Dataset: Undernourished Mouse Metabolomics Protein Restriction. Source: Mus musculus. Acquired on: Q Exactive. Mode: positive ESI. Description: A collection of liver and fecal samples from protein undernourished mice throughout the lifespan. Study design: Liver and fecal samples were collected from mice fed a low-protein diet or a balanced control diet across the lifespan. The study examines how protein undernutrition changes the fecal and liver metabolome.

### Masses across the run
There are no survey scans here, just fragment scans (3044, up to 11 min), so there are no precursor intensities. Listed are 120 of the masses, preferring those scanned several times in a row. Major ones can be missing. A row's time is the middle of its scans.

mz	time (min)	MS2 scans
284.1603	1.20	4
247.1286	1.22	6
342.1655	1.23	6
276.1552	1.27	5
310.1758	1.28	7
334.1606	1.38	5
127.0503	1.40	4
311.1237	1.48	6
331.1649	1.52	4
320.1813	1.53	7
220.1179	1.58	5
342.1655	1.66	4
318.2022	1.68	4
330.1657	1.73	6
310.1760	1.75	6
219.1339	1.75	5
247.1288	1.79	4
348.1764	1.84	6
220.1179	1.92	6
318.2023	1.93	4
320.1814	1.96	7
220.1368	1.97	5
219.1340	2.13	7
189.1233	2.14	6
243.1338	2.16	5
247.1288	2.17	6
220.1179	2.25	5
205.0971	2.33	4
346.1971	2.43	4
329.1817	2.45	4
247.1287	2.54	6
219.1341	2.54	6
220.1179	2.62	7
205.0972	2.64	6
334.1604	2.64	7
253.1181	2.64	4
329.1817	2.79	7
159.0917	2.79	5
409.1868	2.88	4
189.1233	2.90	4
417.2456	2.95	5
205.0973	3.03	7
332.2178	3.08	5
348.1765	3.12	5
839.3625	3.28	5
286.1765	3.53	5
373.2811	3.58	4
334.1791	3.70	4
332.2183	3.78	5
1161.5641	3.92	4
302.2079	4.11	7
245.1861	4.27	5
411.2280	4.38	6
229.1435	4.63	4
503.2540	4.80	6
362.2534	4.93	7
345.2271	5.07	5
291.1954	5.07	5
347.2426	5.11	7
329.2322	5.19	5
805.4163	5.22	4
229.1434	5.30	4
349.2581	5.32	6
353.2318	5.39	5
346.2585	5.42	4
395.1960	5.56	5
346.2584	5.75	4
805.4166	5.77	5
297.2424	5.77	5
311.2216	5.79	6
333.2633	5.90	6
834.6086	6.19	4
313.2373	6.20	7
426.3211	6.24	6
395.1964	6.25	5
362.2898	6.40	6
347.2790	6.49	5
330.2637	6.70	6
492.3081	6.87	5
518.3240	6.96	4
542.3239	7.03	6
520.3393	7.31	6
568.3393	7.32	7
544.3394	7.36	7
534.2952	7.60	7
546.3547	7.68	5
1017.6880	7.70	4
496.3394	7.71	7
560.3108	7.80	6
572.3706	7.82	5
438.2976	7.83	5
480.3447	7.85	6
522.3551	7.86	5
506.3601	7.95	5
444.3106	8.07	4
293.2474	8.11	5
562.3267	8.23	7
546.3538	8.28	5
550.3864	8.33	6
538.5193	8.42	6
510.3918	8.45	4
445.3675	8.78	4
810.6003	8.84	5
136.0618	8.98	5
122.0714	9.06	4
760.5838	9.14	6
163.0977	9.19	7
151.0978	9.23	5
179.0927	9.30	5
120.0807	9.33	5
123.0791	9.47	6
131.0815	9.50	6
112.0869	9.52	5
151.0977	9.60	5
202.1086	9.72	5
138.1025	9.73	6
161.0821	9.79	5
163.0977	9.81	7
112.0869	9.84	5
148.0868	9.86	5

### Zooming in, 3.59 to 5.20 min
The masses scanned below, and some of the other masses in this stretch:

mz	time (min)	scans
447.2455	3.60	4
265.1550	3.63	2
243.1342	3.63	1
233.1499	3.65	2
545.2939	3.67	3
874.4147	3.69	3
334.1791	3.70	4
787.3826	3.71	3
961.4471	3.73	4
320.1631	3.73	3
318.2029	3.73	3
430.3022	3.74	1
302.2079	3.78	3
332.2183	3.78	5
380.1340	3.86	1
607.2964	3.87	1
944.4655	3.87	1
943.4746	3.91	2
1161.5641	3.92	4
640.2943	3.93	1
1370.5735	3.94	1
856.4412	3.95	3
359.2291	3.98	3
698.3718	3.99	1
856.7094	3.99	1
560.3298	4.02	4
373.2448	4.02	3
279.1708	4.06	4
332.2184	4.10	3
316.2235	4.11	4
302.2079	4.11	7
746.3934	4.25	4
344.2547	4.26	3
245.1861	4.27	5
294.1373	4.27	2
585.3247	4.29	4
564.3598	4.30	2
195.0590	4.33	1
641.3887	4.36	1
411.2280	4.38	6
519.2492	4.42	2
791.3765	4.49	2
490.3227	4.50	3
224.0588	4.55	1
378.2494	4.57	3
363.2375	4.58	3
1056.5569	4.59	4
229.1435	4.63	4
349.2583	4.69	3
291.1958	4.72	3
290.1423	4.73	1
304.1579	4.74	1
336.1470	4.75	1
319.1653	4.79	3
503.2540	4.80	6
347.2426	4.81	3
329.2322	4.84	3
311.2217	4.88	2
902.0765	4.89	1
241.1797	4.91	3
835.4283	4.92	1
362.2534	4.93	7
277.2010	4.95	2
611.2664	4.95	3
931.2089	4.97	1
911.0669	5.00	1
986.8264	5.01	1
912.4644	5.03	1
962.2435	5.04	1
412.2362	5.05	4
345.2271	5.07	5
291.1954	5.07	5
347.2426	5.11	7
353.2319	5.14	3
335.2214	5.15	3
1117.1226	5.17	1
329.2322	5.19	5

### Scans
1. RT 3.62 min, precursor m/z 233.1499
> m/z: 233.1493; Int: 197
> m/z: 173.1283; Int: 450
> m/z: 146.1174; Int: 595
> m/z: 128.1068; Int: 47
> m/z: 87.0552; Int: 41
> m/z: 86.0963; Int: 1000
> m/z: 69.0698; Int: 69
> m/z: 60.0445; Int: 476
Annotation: Level 3: related to the [M+H]+ ion of Ser-Ile, CCC(C)C(NC(=O)C(N)CO)C(=O)O, with +CH2 (+14.0157 Da). That gives C10H20N2O4 ([M+H]+). Likely change: one more CH2 (methylated form or homolog). The scaffold is a hypothesis.
Assigned peaks:
  233.1493 precursor
  173.1283 C8H17N2O2+ loss of C2H4O2
  146.1174 C7H16NO2+ loss of C3H5NO2
  128.1068 C7H14NO+
  87.0552 C3H7N2O+
  86.0963 C5H12N+
  69.0698 C5H9+
  60.0445 C2H6NO+

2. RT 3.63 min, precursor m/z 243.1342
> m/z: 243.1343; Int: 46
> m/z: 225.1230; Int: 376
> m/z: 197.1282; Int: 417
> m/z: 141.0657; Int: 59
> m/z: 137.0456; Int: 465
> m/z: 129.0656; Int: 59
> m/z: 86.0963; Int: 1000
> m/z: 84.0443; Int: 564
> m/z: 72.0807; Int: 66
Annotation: Ion C11H19N2O4+, likely [M+H]+ of C11H18N2O4; structure open. (p = 0.82). Likely class: Carboxylic acids and derivatives.
Assigned peaks:
  243.1343 precursor
  225.1230 C11H17N2O3+ loss of H2O
  197.1282 C10H17N2O2+ loss of CH2O2
  141.0657 C6H9N2O2+
  129.0656 C5H9N2O2+
  86.0963 C5H12N+
  84.0443 C4H6NO+
  72.0807 C4H10N+
Possible structures for C11H18N2O4 [M+H]+ (probability):
  3-(5-butan-2-yl-3,6-dioxopiperazin-2-yl)propanoic acid, CCC(C)C1NC(=O)C(CCC(=O)O)NC1=O 0.04
  PyroglutamylIsoleucine, CCC(C)C(NC(=O)C1CCC(=O)N1)C(=O)O 0.04
  Pyroglutamylleucine, CC(C)CC(NC(=O)C1CCC(=O)N1)C(=O)O 0.04
  other 0.88

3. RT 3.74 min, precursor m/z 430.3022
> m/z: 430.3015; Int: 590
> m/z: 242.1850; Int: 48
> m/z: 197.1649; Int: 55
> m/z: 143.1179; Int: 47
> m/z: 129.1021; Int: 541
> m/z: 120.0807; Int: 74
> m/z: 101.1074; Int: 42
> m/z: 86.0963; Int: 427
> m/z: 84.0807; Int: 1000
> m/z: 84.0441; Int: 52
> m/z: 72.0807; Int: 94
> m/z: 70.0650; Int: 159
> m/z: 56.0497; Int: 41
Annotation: Level 3: related to the [M+H]+ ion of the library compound, CC(C)CC(N)C(=O)NC(CO)C(=O)NC(CCCCN)C(=O)NC(CC(C)C)C(N)=O, with -CH3N (-29.0265 Da). Ion C20H40N5O5+, neutral C20H39N5O5. Treat the relationship as a lead only.
Assigned peaks:
  430.3015 precursor
  197.1649 C11H21N2O+
  129.1021 C6H13N2O+
  101.1074 C5H13N2+
  86.0963 C5H12N+
  84.0807 C5H10N+
  72.0807 C4H10N+
  56.0497 C3H6N+

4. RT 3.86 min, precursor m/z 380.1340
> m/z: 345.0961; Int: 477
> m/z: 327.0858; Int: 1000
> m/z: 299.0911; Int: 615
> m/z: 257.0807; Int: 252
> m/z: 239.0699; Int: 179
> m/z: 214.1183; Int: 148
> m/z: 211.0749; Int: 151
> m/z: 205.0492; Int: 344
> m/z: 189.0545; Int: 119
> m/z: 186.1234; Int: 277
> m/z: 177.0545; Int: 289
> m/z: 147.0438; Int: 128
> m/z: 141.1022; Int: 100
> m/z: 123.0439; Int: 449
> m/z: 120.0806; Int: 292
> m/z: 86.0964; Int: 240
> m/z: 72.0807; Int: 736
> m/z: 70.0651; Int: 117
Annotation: The ion is C18H22NO8+. (p = 0.99).
Assigned peaks:
  345.0961 C18H17O7+ loss of H2O + NH3
  327.0858 C18H15O6+ loss of 2 H2O + NH3
  299.0911 C17H15O5+
  257.0807 C15H13O4+
  239.0699 C15H11O3+
  211.0749 C14H11O2+
  205.0492 C11H9O4+
  189.0545 C11H9O3+
  177.0545 C10H9O3+
  147.0438 C9H7O2+
  123.0439 C7H7O2+

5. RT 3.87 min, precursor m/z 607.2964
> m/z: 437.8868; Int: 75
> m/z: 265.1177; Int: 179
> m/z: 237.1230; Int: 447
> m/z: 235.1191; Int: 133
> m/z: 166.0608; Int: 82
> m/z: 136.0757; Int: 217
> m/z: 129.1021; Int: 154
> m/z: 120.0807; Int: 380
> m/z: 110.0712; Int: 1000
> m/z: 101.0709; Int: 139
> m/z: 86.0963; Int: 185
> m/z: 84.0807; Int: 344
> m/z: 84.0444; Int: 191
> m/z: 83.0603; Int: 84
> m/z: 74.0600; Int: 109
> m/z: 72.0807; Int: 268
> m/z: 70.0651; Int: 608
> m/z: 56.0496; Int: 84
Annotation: Small ions: 136.0757 C8H10NO+, 129.1021 C6H13N2O+, 120.0807 C8H10N+, 110.0712 C5H8N3+, 101.0709 C4H9N2O+, 86.0963 C5H12N+, 84.0807 C5H10N+, 84.0444 C4H6NO+, 83.0603 C4H7N2+, 74.0600 C3H8NO+, 72.0807 C4H10N+, 70.0651 C4H8N+, 56.0496 C3H6N+. No confident formula. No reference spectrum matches.

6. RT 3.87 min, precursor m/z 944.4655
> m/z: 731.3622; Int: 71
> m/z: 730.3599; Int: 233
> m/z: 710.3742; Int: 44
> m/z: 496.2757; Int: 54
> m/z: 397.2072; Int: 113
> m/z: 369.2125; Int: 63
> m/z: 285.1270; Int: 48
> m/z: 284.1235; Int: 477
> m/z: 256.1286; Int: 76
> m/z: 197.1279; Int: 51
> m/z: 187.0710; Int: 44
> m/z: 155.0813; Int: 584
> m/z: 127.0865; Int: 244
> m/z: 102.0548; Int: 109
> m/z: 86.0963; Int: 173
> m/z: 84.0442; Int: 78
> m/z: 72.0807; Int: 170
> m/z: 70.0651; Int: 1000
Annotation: Small ions: 155.0813 C7H11N2O2+, 127.0865 C6H11N2O+, 102.0548 C4H8NO2+, 86.0963 C5H12N+, 84.0442 C4H6NO+, 72.0807 C4H10N+, 70.0651 C4H8N+. No confident formula. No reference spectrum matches.

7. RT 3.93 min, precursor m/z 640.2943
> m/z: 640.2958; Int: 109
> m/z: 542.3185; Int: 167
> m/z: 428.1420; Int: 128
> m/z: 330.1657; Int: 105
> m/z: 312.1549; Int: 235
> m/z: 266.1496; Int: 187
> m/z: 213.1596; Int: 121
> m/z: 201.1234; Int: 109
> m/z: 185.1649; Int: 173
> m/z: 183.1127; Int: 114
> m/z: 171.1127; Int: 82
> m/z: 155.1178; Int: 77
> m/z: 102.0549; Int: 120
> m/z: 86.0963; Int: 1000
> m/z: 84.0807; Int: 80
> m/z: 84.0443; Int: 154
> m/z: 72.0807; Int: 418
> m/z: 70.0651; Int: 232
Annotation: Ion C25H47N5O12P+, likely [M+H]+ of C25H46N5O12P; structure open. (p = 0.71).
Assigned peaks:
  640.2958 precursor
  542.3185 C25H44N5O8+ loss of H3PO4
  428.1420 C14H27N3O10P+
  330.1657 C14H24N3O6+
  312.1549 C14H22N3O5+
  266.1496 C13H20N3O3+
  213.1596 C11H21N2O2+
  201.1234 C9H17N2O3+
  185.1649 C10H21N2O+
  183.1127 C9H15N2O2+
  171.1127 C8H15N2O2+
  155.1178 C8H15N2O+
  102.0549 C4H8NO2+
  86.0963 C5H12N+
  84.0807 C5H10N+
  84.0443 C4H6NO+
  72.0807 C4H10N+
  70.0651 C4H8N+

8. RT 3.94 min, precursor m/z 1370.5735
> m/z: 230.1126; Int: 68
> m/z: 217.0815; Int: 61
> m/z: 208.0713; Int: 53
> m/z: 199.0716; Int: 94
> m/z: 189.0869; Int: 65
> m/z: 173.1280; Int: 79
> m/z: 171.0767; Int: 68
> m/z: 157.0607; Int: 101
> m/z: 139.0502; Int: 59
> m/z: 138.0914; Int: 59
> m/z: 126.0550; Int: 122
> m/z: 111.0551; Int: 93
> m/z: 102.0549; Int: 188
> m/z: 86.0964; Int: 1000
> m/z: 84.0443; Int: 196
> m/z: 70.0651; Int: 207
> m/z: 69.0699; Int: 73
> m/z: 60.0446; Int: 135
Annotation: Small ions: 173.1280 C8H17N2O2+, 171.0767 C7H11N2O3+, 157.0607 C6H9N2O3+, 139.0502 C6H7N2O2+, 138.0914 C8H12NO+, 126.0550 C6H8NO2+, 111.0551 C5H7N2O+, 102.0549 C4H8NO2+, 86.0964 C5H12N+, 84.0443 C4H6NO+, 70.0651 C4H8N+, 69.0699 C5H9+, 60.0446 C2H6NO+. No confident formula. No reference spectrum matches.

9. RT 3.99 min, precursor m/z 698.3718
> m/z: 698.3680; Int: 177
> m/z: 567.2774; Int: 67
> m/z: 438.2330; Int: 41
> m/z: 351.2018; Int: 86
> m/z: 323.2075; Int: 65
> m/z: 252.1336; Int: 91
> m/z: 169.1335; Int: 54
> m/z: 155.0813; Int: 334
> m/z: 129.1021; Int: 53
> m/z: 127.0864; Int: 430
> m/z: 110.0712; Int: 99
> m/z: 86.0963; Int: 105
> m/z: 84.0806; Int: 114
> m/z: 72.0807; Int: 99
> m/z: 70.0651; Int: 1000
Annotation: Ion C31H52N7O11+, likely [M+H]+ of C31H51N7O11; structure open. (p = 0.91). Likely class: Polypeptides.
Assigned peaks:
  698.3680 precursor
  323.2075 C16H27N4O3+
  252.1336 C12H18N3O3+
  169.1335 C9H17N2O+
  155.0813 C7H11N2O2+
  129.1021 C6H13N2O+
  127.0864 C6H11N2O+
  110.0712 C5H8N3+
  86.0963 C5H12N+
  84.0806 C5H10N+
  72.0807 C4H10N+
  70.0651 C4H8N+
Possible structures for C31H51N7O11 [M+H]+ (probability):
  CCC(C)C(NC(=O)C(CCC(=O)O)NC(=O)C(CO)NC(=O)C(NC(=O)C1CCCN1C(=O)C1CCCN1C(=O)CN)C(C)C)C(=O)O (in silico) 0.07
  CC(C)CC(NC(=O)C(CCC(=O)O)NC(=O)C(CO)NC(=O)C(NC(=O)C1CCCN1C(=O)C1CCCN1C(=O)CN)C(C)C)C(=O)O (in silico) 0.06
  other 0.87

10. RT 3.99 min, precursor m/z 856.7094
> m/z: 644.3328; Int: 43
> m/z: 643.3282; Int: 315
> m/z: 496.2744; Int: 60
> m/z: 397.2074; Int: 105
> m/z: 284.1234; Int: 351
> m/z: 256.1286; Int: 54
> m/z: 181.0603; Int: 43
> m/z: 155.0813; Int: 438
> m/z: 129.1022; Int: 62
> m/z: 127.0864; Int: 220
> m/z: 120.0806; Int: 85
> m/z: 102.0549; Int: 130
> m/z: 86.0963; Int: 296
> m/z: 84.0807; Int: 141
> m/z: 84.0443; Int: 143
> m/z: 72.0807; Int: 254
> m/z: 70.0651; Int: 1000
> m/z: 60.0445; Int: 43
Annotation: Small ions: 155.0813 C7H11N2O2+, 129.1022 C6H13N2O+, 127.0864 C6H11N2O+, 120.0806 C8H10N+, 102.0549 C4H8NO2+, 86.0963 C5H12N+, 84.0807 C5H10N+, 84.0443 C4H6NO+, 72.0807 C4H10N+, 70.0651 C4H8N+. No confident formula. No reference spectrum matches.

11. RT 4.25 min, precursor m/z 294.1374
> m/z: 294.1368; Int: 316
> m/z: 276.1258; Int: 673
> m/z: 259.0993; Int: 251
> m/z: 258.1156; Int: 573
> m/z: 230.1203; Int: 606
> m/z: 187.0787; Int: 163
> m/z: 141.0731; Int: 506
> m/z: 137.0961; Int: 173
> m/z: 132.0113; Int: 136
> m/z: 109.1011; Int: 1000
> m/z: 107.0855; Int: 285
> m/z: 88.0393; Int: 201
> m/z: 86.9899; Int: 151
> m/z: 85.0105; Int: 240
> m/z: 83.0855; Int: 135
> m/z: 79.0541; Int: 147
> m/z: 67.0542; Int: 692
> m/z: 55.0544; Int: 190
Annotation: Ion C12H24NO5S+, likely [M+H]+ of C12H23NO5S; structure open. (p = 1.00). Likely class: Carboxylic acids and derivatives.
Assigned peaks:
  294.1368 precursor
  276.1258 C12H22NO4S+ loss of H2O
  259.0993 C12H19O4S+ loss of H2O + NH3
  258.1156 C12H20NO3S+ loss of 2 H2O
  230.1203 C11H20NO2S+ loss of CH2O2 + H2O
  187.0787 C9H15O2S+
  141.0731 C8H13S+
  137.0961 C9H13O+
  132.0113 C4H6NO2S+
  109.1011 C8H13+
  107.0855 C8H11+
  88.0393 C3H6NO2+
  86.9899 C3H3OS+
  85.0105 C4H5S+
  83.0855 C6H11+
  79.0541 C6H7+
  67.0542 C5H7+
  55.0544 C4H7+

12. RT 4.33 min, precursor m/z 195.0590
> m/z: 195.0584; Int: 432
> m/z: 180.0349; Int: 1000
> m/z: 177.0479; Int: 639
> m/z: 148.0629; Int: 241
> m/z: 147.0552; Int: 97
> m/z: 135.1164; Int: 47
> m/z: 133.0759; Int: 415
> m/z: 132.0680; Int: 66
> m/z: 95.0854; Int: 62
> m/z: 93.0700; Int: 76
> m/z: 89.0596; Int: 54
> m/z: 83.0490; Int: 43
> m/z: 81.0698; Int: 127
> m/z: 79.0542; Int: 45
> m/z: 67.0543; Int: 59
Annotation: Ion C9H11N2OS+, likely [M+H]+ of C9H10N2OS; structure open. (p = 0.90).
Assigned peaks:
  195.0584 precursor
  180.0349 C8H8N2OS+•
  177.0479 C9H9N2S+ loss of H2O
  148.0629 C8H8N2O+•
  147.0552 C8H7N2O+ loss of CH4S
  133.0759 C8H9N2+ loss of CH2OS
  95.0854 C7H11+ loss of C2N2OS
  93.0700 C7H9+
  83.0490 C5H7O+
  81.0698 C6H9+
  79.0542 C6H7+
  67.0543 C5H7+

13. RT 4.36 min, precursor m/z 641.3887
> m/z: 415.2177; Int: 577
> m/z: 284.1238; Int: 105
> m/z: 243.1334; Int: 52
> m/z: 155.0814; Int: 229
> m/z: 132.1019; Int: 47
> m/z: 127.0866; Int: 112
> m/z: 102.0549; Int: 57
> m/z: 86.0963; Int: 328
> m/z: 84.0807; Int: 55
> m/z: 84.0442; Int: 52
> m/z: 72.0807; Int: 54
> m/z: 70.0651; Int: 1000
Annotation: Ion C30H53N6O9+, likely [M+H]+ of C30H52N6O9; structure open. (p = 0.93).
Assigned peaks:
  415.2177 C18H31N4O7+
  284.1238 C12H18N3O5+
  243.1334 C11H19N2O4+
  155.0814 C7H11N2O2+
  132.1019 C6H14NO2+
  127.0866 C6H11N2O+
  102.0549 C4H8NO2+
  86.0963 C5H12N+
  84.0807 C5H10N+
  84.0442 C4H6NO+
  72.0807 C4H10N+
  70.0651 C4H8N+

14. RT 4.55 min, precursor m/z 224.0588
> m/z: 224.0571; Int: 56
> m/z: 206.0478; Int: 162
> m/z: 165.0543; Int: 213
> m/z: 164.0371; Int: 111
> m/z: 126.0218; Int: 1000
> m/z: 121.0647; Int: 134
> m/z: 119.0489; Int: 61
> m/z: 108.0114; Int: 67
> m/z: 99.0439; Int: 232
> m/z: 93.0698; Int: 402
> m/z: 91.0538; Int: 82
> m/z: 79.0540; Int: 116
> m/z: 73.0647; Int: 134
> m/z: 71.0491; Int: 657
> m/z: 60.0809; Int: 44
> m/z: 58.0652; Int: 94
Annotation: Ion C7H14NO5S+, likely [M+H]+ of C7H13NO5S; structure open. (p = 0.92).
Assigned peaks:
  224.0571 precursor
  206.0478 C7H12NO4S+ loss of H2O
  164.0371 C5H10NO3S+ loss of C2H4O2
  126.0218 C2H8NO3S+ loss of C5H6O2
  108.0114 C2H6NO2S+
  99.0439 C5H7O2+
  93.0698 C7H9+
  91.0538 C7H7+
  79.0540 C6H7+
  73.0647 C4H9O+
  71.0491 C4H7O+
  60.0809 C3H10N+
  58.0652 C3H8N+

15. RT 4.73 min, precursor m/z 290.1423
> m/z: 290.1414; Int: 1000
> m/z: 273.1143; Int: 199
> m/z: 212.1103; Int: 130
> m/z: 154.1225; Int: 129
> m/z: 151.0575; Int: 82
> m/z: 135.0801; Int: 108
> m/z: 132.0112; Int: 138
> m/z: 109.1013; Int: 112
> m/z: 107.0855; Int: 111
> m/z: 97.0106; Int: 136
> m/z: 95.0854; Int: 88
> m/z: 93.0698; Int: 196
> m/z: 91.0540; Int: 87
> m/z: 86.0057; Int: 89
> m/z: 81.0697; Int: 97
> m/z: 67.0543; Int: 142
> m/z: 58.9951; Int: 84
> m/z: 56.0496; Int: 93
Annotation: Ion C13H24NO4S+, likely [M+H]+ of C13H23NO4S; structure open. (p = 0.99). Likely class: Carboxylic acids and derivatives.
Assigned peaks:
  290.1414 precursor
  273.1143 C13H21O4S+ loss of NH3
  212.1103 C11H18NOS+ loss of C2H6O3
  154.1225 C9H16NO+
  151.0575 C9H11S+
  135.0801 C9H11O+
  132.0112 C4H6NO2S+
  109.1013 C8H13+
  107.0855 C8H11+
  97.0106 C5H5S+
  95.0854 C7H11+
  93.0698 C7H9+
  91.0540 C7H7+
  86.0057 C3H4NS+
  81.0697 C6H9+
  67.0543 C5H7+
  58.9951 C2H3S+
  56.0496 C3H6N+
Possible structures for C13H23NO4S [M+H]+ (probability):
  COC(=O)CCCCCCCC1NC(C(=O)O)CS1 (in silico) 0.19
  other 0.81

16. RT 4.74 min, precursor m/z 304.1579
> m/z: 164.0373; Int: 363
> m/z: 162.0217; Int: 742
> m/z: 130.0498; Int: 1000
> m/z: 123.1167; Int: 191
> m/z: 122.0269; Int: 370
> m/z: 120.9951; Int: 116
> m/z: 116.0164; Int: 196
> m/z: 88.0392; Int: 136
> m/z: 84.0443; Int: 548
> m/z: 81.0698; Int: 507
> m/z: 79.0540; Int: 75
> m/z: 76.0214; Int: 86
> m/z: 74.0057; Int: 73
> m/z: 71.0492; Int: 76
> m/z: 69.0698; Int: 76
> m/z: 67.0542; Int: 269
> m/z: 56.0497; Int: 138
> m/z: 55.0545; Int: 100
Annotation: Best ion formula, uncertain: C14H26NO4S+. (p = 0.53).
Assigned peaks:
  164.0373 C5H10NO3S+
  162.0217 C5H8NO3S+
  130.0498 C5H8NO3+
  123.1167 C9H15+
  122.0269 C3H8NO2S+
  120.9951 C3H5O3S+
  116.0164 C4H6NOS+
  88.0392 C3H6NO2+
  84.0443 C4H6NO+
  81.0698 C6H9+
  79.0540 C6H7+
  76.0214 C2H6NS+
  74.0057 C2H4NS+
  71.0492 C4H7O+
  69.0698 C5H9+
  67.0542 C5H7+
  56.0497 C3H6N+
  55.0545 C4H7+
Possible structures for C14H25NO4S [M+H]+ (probability):
  CCCCCC(O)C=CCSCC(NC(C)=O)C(=O)O (in silico) 0.13
  other 0.87

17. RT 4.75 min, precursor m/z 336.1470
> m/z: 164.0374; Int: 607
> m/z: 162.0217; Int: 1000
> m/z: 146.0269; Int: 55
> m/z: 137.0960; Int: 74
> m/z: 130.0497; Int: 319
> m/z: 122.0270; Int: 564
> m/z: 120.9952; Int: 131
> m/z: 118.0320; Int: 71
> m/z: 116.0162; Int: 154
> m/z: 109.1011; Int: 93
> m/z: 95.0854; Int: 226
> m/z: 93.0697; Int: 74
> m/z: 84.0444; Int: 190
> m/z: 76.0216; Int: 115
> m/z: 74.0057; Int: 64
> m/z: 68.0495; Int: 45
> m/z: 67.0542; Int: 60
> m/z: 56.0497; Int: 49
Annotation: Ion C14H26NO6S+, likely [M+H]+ of C14H25NO6S; structure open. (p = 0.83). Likely class: Carboxylic acids and derivatives.
Assigned peaks:
  164.0374 C5H10NO3S+
  162.0217 C5H8NO3S+
  146.0269 C5H8NO2S+
  137.0960 C9H13O+
  130.0497 C5H8NO3+
  122.0270 C3H8NO2S+
  120.9952 C3H5O3S+
  118.0320 C4H8NOS+
  116.0162 C4H6NOS+
  109.1011 C8H13+
  95.0854 C7H11+
  93.0697 C7H9+
  84.0444 C4H6NO+
  76.0216 C2H6NS+
  74.0057 C2H4NS+
  68.0495 C4H6N+
  67.0542 C5H7+
  56.0497 C3H6N+
Possible structures for C14H25NO6S [M+H]+ (probability):
  CCCCCC(O)C(CC(=O)O)SCC(NC(C)=O)C(=O)O 0.29
  other 0.71

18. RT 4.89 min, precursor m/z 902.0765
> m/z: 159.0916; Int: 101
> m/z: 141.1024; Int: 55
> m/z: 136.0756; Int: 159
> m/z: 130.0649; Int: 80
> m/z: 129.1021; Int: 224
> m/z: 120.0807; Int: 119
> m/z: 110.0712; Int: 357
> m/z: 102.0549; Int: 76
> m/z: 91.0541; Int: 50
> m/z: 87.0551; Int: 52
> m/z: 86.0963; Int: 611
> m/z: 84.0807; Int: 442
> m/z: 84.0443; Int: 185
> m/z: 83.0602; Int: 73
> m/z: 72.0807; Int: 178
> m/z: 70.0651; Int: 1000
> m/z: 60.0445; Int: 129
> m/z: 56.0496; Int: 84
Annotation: Small ions: 159.0916 C10H11N2+, 141.1024 C7H13N2O+, 136.0756 C8H10NO+, 130.0649 C9H8N+, 129.1021 C6H13N2O+, 120.0807 C8H10N+, 110.0712 C5H8N3+, 102.0549 C4H8NO2+, 87.0551 C3H7N2O+, 86.0963 C5H12N+, 84.0807 C5H10N+, 84.0443 C4H6NO+, 83.0602 C4H7N2+, 72.0807 C4H10N+, 70.0651 C4H8N+, 60.0445 C2H6NO+, 56.0496 C3H6N+. No confident formula. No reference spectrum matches.

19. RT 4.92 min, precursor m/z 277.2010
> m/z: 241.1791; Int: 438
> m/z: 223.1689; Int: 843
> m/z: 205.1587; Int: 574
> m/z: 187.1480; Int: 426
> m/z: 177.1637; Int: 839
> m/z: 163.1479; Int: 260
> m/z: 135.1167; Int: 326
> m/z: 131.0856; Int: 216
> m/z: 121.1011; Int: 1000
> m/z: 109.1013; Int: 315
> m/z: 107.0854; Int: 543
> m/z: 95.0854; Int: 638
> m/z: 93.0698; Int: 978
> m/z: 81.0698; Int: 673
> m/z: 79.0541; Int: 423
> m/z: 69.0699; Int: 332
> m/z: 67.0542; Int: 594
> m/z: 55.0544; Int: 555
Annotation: Ion C14H29O5+, likely [M+H]+ of C14H28O5; structure open. (p = 0.99).
Assigned peaks:
  241.1791 C14H25O3+ loss of 2 H2O
  223.1689 C14H23O2+ loss of 3 H2O
  205.1587 C14H21O+
  187.1480 C14H19+
  177.1637 C13H21+
  163.1479 C12H19+
  135.1167 C10H15+
  131.0856 C10H11+
  121.1011 C9H13+
  109.1013 C8H13+
  107.0854 C8H11+
  95.0854 C7H11+
  93.0698 C7H9+
  81.0698 C6H9+
  79.0541 C6H7+
  69.0699 C5H9+
  67.0542 C5H7+
  55.0544 C4H7+

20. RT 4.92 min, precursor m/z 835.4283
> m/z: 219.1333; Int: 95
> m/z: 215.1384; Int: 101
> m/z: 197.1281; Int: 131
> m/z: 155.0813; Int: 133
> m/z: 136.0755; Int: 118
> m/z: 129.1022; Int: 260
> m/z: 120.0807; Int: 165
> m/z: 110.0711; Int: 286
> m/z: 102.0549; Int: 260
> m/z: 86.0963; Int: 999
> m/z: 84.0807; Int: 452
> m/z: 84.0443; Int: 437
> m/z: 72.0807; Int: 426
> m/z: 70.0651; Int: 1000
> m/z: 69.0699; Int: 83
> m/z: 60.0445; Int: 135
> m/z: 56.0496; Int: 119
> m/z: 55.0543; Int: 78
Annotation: Small ions: 155.0813 C7H11N2O2+, 136.0755 C8H10NO+, 129.1022 C6H13N2O+, 120.0807 C8H10N+, 110.0711 C5H8N3+, 102.0549 C4H8NO2+, 86.0963 C5H12N+, 84.0807 C5H10N+, 84.0443 C4H6NO+, 72.0807 C4H10N+, 70.0651 C4H8N+, 69.0699 C5H9+, 60.0445 C2H6NO+, 56.0496 C3H6N+, 55.0543 C4H7+. No confident formula. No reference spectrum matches.

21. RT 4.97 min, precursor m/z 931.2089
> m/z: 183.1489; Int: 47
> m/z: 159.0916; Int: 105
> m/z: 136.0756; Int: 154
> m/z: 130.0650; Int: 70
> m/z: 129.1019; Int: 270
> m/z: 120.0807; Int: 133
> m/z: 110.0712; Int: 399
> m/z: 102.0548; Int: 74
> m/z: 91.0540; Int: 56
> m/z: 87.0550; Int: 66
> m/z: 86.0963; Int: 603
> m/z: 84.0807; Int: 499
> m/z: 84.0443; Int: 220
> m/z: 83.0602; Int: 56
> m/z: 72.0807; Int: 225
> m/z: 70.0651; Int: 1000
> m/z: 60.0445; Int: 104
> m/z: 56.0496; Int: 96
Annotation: Small ions: 159.0916 C10H11N2+, 136.0756 C8H10NO+, 130.0650 C9H8N+, 129.1019 C6H13N2O+, 120.0807 C8H10N+, 110.0712 C5H8N3+, 102.0548 C4H8NO2+, 91.0540 C7H7+, 87.0550 C3H7N2O+, 86.0963 C5H12N+, 84.0807 C5H10N+, 84.0443 C4H6NO+, 83.0602 C4H7N2+, 72.0807 C4H10N+, 70.0651 C4H8N+, 60.0445 C2H6NO+, 56.0496 C3H6N+. No confident formula. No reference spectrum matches.

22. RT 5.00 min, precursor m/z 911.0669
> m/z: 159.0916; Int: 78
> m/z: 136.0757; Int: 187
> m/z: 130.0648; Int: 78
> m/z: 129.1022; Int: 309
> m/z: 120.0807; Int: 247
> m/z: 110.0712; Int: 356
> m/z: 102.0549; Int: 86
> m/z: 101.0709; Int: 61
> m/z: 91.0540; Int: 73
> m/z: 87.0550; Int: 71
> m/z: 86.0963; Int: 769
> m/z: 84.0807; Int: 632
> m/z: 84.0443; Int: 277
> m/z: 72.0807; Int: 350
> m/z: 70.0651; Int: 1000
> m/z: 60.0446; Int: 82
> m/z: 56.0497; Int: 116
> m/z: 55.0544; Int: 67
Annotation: Small ions: 159.0916 C10H11N2+, 136.0757 C8H10NO+, 130.0648 C9H8N+, 129.1022 C6H13N2O+, 120.0807 C8H10N+, 110.0712 C5H8N3+, 102.0549 C4H8NO2+, 101.0709 C4H9N2O+, 91.0540 C7H7+, 87.0550 C3H7N2O+, 86.0963 C5H12N+, 84.0807 C5H10N+, 84.0443 C4H6NO+, 72.0807 C4H10N+, 70.0651 C4H8N+, 60.0446 C2H6NO+, 56.0497 C3H6N+, 55.0544 C4H7+. No confident formula. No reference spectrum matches.

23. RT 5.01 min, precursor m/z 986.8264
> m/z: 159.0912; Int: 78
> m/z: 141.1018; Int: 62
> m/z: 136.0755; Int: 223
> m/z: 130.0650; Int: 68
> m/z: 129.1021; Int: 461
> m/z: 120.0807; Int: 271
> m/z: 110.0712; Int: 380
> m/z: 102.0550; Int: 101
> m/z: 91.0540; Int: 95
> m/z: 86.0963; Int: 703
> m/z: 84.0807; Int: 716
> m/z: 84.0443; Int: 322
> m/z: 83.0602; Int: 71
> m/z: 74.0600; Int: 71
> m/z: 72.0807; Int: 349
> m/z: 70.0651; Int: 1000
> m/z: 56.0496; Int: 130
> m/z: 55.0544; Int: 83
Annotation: Small ions: 159.0912 C10H11N2+, 141.1018 C7H13N2O+, 136.0755 C8H10NO+, 130.0650 C9H8N+, 129.1021 C6H13N2O+, 120.0807 C8H10N+, 110.0712 C5H8N3+, 102.0550 C4H8NO2+, 91.0540 C7H7+, 86.0963 C5H12N+, 84.0807 C5H10N+, 84.0443 C4H6NO+, 83.0602 C4H7N2+, 74.0600 C3H8NO+, 72.0807 C4H10N+, 70.0651 C4H8N+, 56.0496 C3H6N+, 55.0544 C4H7+. No confident formula. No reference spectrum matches.

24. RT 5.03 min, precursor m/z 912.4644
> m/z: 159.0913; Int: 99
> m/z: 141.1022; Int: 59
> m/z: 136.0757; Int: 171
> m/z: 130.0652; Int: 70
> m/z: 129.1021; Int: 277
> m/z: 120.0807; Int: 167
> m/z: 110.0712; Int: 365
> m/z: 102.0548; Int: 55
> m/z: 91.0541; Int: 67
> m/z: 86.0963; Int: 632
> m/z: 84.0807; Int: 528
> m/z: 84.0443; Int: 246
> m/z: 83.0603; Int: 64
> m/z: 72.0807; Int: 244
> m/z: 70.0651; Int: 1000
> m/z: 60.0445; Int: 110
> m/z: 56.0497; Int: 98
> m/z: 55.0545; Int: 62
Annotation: Small ions: 159.0913 C10H11N2+, 141.1022 C7H13N2O+, 136.0757 C8H10NO+, 130.0652 C9H8N+, 129.1021 C6H13N2O+, 120.0807 C8H10N+, 110.0712 C5H8N3+, 102.0548 C4H8NO2+, 91.0541 C7H7+, 86.0963 C5H12N+, 84.0807 C5H10N+, 84.0443 C4H6NO+, 83.0603 C4H7N2+, 72.0807 C4H10N+, 70.0651 C4H8N+, 60.0445 C2H6NO+, 56.0497 C3H6N+, 55.0545 C4H7+. No confident formula. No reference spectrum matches.

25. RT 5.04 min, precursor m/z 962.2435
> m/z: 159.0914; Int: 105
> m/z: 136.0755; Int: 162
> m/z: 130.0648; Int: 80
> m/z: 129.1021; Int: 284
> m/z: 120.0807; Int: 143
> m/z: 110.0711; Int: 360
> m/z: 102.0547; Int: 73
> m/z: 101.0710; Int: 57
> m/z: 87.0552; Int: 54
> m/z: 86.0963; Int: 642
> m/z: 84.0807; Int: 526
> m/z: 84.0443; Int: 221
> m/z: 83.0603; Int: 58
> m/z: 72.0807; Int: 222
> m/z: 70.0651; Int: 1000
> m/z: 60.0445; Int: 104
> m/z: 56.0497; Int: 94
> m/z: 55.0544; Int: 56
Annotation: Small ions: 159.0914 C10H11N2+, 136.0755 C8H10NO+, 130.0648 C9H8N+, 129.1021 C6H13N2O+, 120.0807 C8H10N+, 110.0711 C5H8N3+, 102.0547 C4H8NO2+, 101.0710 C4H9N2O+, 87.0552 C3H7N2O+, 86.0963 C5H12N+, 84.0807 C5H10N+, 84.0443 C4H6NO+, 83.0603 C4H7N2+, 72.0807 C4H10N+, 70.0651 C4H8N+, 60.0445 C2H6NO+, 56.0497 C3H6N+, 55.0544 C4H7+. No confident formula. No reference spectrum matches.

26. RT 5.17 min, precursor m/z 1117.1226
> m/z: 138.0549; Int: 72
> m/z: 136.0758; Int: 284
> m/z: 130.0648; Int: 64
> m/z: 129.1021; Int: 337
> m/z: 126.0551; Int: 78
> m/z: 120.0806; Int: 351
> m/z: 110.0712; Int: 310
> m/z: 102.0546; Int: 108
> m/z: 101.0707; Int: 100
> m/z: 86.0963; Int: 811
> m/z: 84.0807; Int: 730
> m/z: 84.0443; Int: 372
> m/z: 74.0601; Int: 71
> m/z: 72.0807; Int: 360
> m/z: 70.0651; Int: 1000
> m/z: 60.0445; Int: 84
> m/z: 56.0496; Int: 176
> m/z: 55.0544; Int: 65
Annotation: Small ions: 138.0549 C7H8NO2+, 136.0758 C8H10NO+, 130.0648 C9H8N+, 129.1021 C6H13N2O+, 126.0551 C6H8NO2+, 120.0806 C8H10N+, 110.0712 C5H8N3+, 102.0546 C4H8NO2+, 101.0707 C4H9N2O+, 86.0963 C5H12N+, 84.0807 C5H10N+, 84.0443 C4H6NO+, 74.0601 C3H8NO+, 72.0807 C4H10N+, 70.0651 C4H8N+, 60.0445 C2H6NO+, 56.0496 C3H6N+, 55.0544 C4H7+. No confident formula. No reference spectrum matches.

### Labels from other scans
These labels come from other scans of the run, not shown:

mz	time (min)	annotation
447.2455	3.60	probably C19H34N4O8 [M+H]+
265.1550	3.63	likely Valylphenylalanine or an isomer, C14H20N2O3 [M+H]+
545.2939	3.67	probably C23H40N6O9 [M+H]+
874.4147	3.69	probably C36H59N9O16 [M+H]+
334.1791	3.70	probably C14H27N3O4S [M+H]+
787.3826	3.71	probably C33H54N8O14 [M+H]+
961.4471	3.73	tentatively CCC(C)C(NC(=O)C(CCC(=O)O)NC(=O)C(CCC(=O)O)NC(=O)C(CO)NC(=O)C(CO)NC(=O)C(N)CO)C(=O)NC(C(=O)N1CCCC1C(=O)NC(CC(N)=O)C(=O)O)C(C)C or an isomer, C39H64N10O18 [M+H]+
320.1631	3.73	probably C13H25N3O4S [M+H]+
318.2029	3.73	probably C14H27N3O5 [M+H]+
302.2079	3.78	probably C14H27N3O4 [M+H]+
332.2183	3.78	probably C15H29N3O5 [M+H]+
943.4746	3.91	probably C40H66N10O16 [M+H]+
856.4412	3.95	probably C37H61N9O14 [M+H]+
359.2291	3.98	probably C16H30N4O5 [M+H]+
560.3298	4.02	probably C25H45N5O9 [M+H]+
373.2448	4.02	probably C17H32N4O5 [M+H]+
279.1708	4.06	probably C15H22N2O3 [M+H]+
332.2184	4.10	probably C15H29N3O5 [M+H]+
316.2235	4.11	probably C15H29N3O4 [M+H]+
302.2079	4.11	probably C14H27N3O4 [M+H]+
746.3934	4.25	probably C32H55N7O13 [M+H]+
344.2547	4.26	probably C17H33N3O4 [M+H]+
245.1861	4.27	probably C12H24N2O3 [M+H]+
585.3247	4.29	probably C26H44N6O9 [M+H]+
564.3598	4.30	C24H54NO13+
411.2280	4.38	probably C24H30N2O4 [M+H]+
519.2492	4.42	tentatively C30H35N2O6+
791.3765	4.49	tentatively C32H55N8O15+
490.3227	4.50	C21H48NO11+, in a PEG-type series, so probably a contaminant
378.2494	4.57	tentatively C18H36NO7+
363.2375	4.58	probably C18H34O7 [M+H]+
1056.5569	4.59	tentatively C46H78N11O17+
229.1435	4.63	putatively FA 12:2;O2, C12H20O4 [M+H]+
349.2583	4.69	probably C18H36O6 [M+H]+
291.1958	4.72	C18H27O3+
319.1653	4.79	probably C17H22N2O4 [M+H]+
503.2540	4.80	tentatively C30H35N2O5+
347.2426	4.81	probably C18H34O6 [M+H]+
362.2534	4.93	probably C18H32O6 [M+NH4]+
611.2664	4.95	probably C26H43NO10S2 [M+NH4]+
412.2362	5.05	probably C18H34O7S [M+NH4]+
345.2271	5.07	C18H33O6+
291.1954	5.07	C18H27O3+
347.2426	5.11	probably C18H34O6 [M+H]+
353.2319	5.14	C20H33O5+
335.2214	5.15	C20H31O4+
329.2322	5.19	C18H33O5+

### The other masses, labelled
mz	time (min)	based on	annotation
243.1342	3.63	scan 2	probably C11H18N2O4 [M+H]+
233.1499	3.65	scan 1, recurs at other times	probably C10H20N2O4 [M+H]+ (perhaps background, or a peak's tail)
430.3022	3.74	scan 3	probably C20H39N5O5 [M+H]+
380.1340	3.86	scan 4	C18H22NO8+
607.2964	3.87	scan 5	unassigned
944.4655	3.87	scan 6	unassigned
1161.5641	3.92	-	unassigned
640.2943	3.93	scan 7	probably C25H46N5O12P [M+H]+
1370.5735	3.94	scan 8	unassigned
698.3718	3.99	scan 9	probably C31H51N7O11 [M+H]+
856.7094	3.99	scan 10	unassigned
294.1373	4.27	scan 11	probably C12H23NO5S [M+H]+
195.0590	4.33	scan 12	probably C9H10N2OS [M+H]+
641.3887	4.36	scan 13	probably C30H52N6O9 [M+H]+
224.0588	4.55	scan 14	probably C7H13NO5S [M+H]+
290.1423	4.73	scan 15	probably C13H23NO4S [M+H]+
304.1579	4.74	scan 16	tentatively C14H26NO4S+
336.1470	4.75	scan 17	probably C14H25NO6S [M+H]+
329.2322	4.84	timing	probably [M+H-H2O]+ of the molecule that gives 347.2426 (C18H34O6)
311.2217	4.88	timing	probably [M+H-2H2O]+ of the molecule that gives 347.2426 (C18H34O6)
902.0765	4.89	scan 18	unassigned
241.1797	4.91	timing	probably [M+H-2H2O]+ of the molecule that gives 277.2010 (C14H28O5)
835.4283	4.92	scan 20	unassigned
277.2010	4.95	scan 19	probably C14H28O5 [M+H]+
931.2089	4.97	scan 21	unassigned
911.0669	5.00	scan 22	unassigned
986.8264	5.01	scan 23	unassigned
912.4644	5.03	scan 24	unassigned
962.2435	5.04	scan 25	unassigned
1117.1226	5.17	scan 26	unassigned

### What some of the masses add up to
- At 4.81 min, 3 masses probably come from one molecule, C18H34O6: 347.2426 [M+H]+, 329.2322 [M+H-H2O]+ and 311.2217 [M+H-2H2O]+.
- At 4.95 min, 2 masses probably come from one molecule, C14H28O5: 277.2010 [M+H]+ and 241.1797 [M+H-2H2O]+.